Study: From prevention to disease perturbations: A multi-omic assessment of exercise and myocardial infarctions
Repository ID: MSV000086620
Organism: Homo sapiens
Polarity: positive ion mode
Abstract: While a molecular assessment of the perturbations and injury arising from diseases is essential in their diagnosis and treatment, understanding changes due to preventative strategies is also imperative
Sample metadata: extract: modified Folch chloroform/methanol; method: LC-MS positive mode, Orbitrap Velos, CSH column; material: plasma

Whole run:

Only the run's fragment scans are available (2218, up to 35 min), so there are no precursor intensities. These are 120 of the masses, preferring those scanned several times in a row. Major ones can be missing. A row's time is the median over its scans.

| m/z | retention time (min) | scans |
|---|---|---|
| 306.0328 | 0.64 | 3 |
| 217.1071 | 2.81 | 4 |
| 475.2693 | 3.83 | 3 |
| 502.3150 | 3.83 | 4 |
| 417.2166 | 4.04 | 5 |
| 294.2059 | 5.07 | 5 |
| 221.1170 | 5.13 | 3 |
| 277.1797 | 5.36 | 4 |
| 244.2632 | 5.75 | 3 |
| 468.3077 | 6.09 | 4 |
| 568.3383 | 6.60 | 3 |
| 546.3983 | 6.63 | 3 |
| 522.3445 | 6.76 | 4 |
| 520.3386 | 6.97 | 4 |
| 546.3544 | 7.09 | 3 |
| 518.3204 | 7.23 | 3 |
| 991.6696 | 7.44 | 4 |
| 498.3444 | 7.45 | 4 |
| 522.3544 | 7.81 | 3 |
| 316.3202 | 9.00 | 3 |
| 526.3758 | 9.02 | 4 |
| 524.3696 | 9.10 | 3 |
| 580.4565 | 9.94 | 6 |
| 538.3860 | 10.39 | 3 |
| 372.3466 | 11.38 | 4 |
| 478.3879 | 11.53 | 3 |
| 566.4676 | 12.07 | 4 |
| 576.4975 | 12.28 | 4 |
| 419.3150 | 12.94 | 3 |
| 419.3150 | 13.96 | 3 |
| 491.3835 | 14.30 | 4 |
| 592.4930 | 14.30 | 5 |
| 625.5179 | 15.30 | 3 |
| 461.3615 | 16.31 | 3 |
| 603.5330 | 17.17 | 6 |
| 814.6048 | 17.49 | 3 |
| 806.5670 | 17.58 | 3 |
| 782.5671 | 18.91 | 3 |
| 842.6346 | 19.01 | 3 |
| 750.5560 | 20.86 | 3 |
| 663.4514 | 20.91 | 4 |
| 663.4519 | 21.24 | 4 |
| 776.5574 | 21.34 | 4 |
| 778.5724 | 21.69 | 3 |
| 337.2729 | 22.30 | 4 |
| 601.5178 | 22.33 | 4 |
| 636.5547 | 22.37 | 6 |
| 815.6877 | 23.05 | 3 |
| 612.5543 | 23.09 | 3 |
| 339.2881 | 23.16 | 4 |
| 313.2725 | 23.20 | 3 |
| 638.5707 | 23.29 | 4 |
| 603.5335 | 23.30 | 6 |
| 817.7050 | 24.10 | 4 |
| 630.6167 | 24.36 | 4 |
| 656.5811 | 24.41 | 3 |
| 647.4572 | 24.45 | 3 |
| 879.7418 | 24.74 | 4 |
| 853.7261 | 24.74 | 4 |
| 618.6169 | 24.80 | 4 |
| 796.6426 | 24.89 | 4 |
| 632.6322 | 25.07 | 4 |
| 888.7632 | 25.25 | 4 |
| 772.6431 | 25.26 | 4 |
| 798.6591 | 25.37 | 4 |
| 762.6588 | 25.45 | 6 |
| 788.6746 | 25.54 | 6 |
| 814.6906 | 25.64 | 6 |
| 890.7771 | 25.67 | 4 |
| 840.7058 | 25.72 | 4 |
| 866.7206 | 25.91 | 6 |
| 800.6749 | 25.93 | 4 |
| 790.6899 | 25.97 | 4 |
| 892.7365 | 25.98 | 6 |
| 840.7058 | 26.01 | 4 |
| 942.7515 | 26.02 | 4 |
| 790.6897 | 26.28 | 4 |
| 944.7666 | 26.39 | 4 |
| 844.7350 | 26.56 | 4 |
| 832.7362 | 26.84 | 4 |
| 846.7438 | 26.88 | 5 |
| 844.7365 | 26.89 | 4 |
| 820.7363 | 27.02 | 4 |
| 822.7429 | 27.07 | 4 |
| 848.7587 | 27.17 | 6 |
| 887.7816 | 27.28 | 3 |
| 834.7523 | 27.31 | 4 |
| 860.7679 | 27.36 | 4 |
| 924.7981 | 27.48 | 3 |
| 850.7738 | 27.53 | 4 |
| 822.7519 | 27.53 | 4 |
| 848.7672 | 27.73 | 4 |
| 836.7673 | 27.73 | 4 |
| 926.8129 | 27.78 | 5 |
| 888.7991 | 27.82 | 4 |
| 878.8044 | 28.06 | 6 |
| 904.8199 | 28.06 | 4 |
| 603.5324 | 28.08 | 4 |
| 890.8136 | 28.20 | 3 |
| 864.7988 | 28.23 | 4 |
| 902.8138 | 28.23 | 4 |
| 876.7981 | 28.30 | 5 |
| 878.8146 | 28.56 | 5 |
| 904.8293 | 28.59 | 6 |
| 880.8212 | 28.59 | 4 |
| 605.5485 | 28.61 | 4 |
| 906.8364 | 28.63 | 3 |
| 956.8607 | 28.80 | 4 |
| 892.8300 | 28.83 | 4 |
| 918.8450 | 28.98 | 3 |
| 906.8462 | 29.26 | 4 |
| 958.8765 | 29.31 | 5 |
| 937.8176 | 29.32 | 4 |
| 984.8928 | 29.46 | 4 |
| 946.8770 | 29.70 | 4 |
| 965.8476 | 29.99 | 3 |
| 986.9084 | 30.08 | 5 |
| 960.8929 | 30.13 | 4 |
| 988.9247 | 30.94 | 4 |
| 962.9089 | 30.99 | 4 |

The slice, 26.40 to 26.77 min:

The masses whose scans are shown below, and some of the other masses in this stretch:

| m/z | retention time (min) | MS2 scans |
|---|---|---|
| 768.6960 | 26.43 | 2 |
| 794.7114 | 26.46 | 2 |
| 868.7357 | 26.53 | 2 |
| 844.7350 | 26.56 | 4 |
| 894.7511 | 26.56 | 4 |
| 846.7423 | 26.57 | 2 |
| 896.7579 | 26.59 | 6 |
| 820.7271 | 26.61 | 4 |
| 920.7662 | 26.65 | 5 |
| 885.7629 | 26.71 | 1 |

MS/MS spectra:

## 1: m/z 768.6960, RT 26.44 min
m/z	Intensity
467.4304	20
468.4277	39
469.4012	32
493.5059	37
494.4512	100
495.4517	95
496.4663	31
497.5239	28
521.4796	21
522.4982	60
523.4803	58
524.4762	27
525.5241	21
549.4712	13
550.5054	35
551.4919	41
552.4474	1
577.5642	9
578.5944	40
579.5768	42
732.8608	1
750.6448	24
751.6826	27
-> Tentative composition C47H92NO6+. The selected precursor is its M+2 isotope peak.

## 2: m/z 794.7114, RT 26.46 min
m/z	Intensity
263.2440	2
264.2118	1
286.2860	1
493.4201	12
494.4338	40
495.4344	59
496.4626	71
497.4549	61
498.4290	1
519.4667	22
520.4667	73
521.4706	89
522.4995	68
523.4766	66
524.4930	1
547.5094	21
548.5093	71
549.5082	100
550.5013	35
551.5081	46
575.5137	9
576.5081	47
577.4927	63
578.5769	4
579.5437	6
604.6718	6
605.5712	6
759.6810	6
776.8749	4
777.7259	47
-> Tentative composition C49H94NO6+. The selected precursor is its M+2 isotope peak.

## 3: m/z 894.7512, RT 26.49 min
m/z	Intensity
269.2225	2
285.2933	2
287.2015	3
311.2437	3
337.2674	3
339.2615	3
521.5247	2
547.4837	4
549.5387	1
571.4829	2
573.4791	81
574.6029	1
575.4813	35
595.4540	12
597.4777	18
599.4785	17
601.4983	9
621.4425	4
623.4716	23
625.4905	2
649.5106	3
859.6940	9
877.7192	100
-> Composition C57H100NO6+; not identified further.

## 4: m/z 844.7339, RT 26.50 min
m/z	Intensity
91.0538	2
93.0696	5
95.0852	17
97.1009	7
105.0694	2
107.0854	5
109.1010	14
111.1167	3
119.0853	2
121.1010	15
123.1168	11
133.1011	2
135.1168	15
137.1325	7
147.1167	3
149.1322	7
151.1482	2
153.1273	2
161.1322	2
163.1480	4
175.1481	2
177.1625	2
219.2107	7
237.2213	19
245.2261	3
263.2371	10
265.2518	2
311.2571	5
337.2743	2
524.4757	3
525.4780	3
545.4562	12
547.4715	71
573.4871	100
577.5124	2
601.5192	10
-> [M+NH4]+ of TG 50:4, C53H94O6 (rule-based lipid annotation).
Peaks:
- 93.0696 = C7H9+
- 95.0852 = C7H11+
- 97.1009 = C7H13+
- 107.0854 = C8H11+
- 109.1010 = C8H13+
- 121.1010 = C9H13+
- 123.1168 = C9H15+
- 135.1168 = C10H15+
- 137.1325 = C10H17+
- 149.1322 = C11H17+
- 219.2107 = C16H27+
- 237.2213 = C16H29O+
- 263.2371 = C18H31O+
- 311.2571 = C19H35O3+
- 545.4562 = C35H61O4+
- 547.4715 = C35H63O4+
- 573.4871 = C37H65O4+
- 601.5192 = C39H69O4+

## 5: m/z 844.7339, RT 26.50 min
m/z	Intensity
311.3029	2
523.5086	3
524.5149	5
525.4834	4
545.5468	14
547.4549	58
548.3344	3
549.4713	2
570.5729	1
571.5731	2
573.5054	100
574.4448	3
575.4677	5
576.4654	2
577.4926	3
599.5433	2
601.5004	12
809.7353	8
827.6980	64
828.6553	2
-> Composition C53H98NO6+; not identified further. A better scan would help confirm this.

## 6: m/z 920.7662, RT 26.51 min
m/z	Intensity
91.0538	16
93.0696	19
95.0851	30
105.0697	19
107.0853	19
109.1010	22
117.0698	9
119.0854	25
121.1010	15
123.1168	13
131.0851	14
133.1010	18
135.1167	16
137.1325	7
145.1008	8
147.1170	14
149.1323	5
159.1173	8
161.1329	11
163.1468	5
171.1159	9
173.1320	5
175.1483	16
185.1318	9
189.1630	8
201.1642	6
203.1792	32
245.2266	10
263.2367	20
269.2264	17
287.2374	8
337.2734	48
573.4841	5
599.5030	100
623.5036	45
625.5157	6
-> Level 3: TG 56:8 | C59H98O6 | [M+NH4]+.
Peaks:
- 91.0538 = C7H7+
- 93.0696 = C7H9+
- 95.0851 = C7H11+
- 105.0697 = C8H9+
- 107.0853 = C8H11+
- 109.1010 = C8H13+
- 117.0698 = C9H9+
- 119.0854 = C9H11+
- 121.1010 = C9H13+
- 123.1168 = C9H15+
- 131.0851 = C10H11+
- 133.1010 = C10H13+
- 135.1167 = C10H15+
- 137.1325 = C10H17+
- 145.1008 = C11H13+
- 147.1170 = C11H15+
- 149.1323 = C11H17+
- 159.1173 = C12H15+
- 161.1329 = C12H17+
- 171.1159 = C13H15+
- 173.1320 = C13H17+
- 175.1483 = C13H19+
- 185.1318 = C14H17+
- 189.1630 = C14H21+
- 201.1642 = C15H21+
- 203.1792 = C15H23+
- 245.2266 = C18H29+
- 263.2367 = C18H31O+
- 269.2264 = C20H29+
- 287.2374 = C20H31O+
- 337.2734 = C21H37O3+
- 599.5030 = C39H67O4+
- 623.5036 = C41H67O4+

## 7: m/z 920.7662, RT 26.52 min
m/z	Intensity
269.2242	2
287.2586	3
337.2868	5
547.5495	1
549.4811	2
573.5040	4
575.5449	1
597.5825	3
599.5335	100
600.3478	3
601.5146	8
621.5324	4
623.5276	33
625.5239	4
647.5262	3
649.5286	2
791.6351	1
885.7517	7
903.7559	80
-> Tentative composition C59H102NO6+. A better scan would help confirm this. Some main peaks are unassigned, so the spectrum may be mixed.

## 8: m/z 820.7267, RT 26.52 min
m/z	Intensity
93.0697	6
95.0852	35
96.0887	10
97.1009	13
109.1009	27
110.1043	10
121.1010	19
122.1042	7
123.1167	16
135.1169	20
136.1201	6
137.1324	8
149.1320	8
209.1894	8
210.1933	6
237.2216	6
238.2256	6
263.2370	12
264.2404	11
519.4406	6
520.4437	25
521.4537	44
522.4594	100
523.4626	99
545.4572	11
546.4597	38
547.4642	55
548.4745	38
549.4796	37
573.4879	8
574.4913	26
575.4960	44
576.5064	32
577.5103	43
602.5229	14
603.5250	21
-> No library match. No confident formula. Small ions: 149.1320 C11H17+, 137.1324 C10H17+, 135.1169 C10H15+, 123.1167 C9H15+, 121.1010 C9H13+, 109.1009 C8H13+, 97.1009 C7H13+, 95.0852 C7H11+, 93.0697 C7H9+.

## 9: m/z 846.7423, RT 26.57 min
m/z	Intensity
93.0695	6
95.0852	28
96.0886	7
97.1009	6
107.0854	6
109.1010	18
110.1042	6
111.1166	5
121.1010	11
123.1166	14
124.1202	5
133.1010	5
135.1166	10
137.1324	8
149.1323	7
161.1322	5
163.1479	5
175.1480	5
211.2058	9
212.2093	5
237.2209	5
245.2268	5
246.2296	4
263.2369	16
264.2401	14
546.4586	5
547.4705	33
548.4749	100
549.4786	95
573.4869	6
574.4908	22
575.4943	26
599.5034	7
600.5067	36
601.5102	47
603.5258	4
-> Tentative composition C53H98NO6+. The selected precursor is its M+2 isotope peak.

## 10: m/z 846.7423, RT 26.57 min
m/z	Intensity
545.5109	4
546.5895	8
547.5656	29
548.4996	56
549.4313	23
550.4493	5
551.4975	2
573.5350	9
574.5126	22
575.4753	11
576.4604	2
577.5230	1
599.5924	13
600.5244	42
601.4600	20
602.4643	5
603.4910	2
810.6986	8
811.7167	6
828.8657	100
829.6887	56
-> Tentative composition C53H98NO6+. The selected precursor is its M+2 isotope peak.

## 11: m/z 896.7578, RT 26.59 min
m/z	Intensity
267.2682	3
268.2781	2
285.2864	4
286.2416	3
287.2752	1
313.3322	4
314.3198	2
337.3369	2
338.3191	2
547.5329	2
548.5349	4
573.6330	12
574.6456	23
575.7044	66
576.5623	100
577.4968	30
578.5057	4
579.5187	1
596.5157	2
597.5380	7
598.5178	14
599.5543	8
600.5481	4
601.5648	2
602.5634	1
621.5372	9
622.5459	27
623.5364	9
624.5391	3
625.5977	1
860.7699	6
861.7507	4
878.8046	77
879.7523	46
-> Tentative composition C57H100NO6+. The selected precursor is its M+2 isotope peak.

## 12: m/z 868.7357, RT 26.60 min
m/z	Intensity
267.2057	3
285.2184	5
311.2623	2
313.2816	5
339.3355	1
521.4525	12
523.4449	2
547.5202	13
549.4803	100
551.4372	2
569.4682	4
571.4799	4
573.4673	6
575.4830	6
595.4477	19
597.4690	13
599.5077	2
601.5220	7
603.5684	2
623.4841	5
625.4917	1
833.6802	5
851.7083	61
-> Composition C55H98NO6+; not identified further.

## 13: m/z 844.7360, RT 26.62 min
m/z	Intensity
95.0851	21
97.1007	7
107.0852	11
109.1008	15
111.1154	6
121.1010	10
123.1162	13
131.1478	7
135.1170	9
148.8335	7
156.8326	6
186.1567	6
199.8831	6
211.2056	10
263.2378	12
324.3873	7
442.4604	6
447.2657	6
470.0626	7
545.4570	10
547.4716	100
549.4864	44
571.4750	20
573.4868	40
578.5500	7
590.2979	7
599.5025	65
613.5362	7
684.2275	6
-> triacylglycerol; TG 50:4; C53H94O6; [M+NH4]+.
Peaks:
- 95.0851 = C7H11+
- 97.1007 = C7H13+
- 107.0852 = C8H11+
- 109.1008 = C8H13+
- 121.1010 = C9H13+
- 123.1162 = C9H15+
- 135.1170 = C10H15+
- 211.2056 = C14H27O+
- 263.2378 = C18H31O+
- 442.4604 = C28H60NO2+
- 545.4570 = C35H61O4+
- 547.4716 = C35H63O4+
- 549.4864 = C35H65O4+
- 573.4868 = C37H65O4+
- 578.5500 = C37H72NO3+
- 599.5025 = C39H67O4+

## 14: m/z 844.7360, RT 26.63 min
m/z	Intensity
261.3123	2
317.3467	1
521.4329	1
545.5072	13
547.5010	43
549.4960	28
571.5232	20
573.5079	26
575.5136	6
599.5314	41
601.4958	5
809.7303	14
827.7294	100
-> Composition C53H98NO6+; not identified further.

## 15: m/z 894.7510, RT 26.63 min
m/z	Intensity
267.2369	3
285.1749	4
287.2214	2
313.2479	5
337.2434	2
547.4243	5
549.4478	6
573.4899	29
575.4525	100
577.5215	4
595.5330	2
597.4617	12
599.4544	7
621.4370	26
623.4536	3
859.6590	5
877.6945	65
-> Tentative composition C57H100NO6+. Estimated probability 0.80.
Peaks:
- 573.4899 = C40H63NO+•
- 575.4525 = C35H61NO5+•

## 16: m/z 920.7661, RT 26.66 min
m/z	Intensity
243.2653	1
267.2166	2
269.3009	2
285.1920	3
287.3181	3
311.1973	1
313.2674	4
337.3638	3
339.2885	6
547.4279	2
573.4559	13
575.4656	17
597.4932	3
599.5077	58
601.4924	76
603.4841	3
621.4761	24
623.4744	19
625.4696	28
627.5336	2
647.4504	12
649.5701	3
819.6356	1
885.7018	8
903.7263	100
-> Tentative composition C59H102NO6+.

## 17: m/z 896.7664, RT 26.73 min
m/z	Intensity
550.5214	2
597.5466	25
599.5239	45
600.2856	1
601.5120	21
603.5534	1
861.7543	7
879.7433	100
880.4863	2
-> Ion C57H102NO6+, likely [M+NH4]+ of C57H98O6; structure open. Estimated probability 0.95.
Peaks:
- 597.5466 = C37H73O5+
- 599.5239 = C36H71O6+
- 879.7433 = C57H99O6+ (loss of NH3)

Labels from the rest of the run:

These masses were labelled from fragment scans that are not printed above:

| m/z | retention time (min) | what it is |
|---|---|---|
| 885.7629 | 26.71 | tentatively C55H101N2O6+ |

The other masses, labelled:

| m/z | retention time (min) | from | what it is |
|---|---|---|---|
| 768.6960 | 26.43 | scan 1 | perhaps an isotope peak of C47H92NO6+ |
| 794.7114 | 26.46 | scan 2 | perhaps an isotope peak of C49H94NO6+ |
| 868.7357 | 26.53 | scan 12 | probably C55H98NO6+ |
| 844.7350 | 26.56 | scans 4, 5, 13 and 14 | TG 50:4, C53H94O6 [M+NH4]+ |
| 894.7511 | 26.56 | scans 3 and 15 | probably C57H100NO6+ |
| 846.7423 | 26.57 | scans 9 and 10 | perhaps an isotope peak of C53H98NO6+ |
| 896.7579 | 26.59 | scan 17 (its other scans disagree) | probably C57H98O6 [M+NH4]+ |
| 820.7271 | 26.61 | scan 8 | unlabelled |
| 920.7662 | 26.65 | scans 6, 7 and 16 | TG 56:8, C59H98O6 [M+NH4]+ |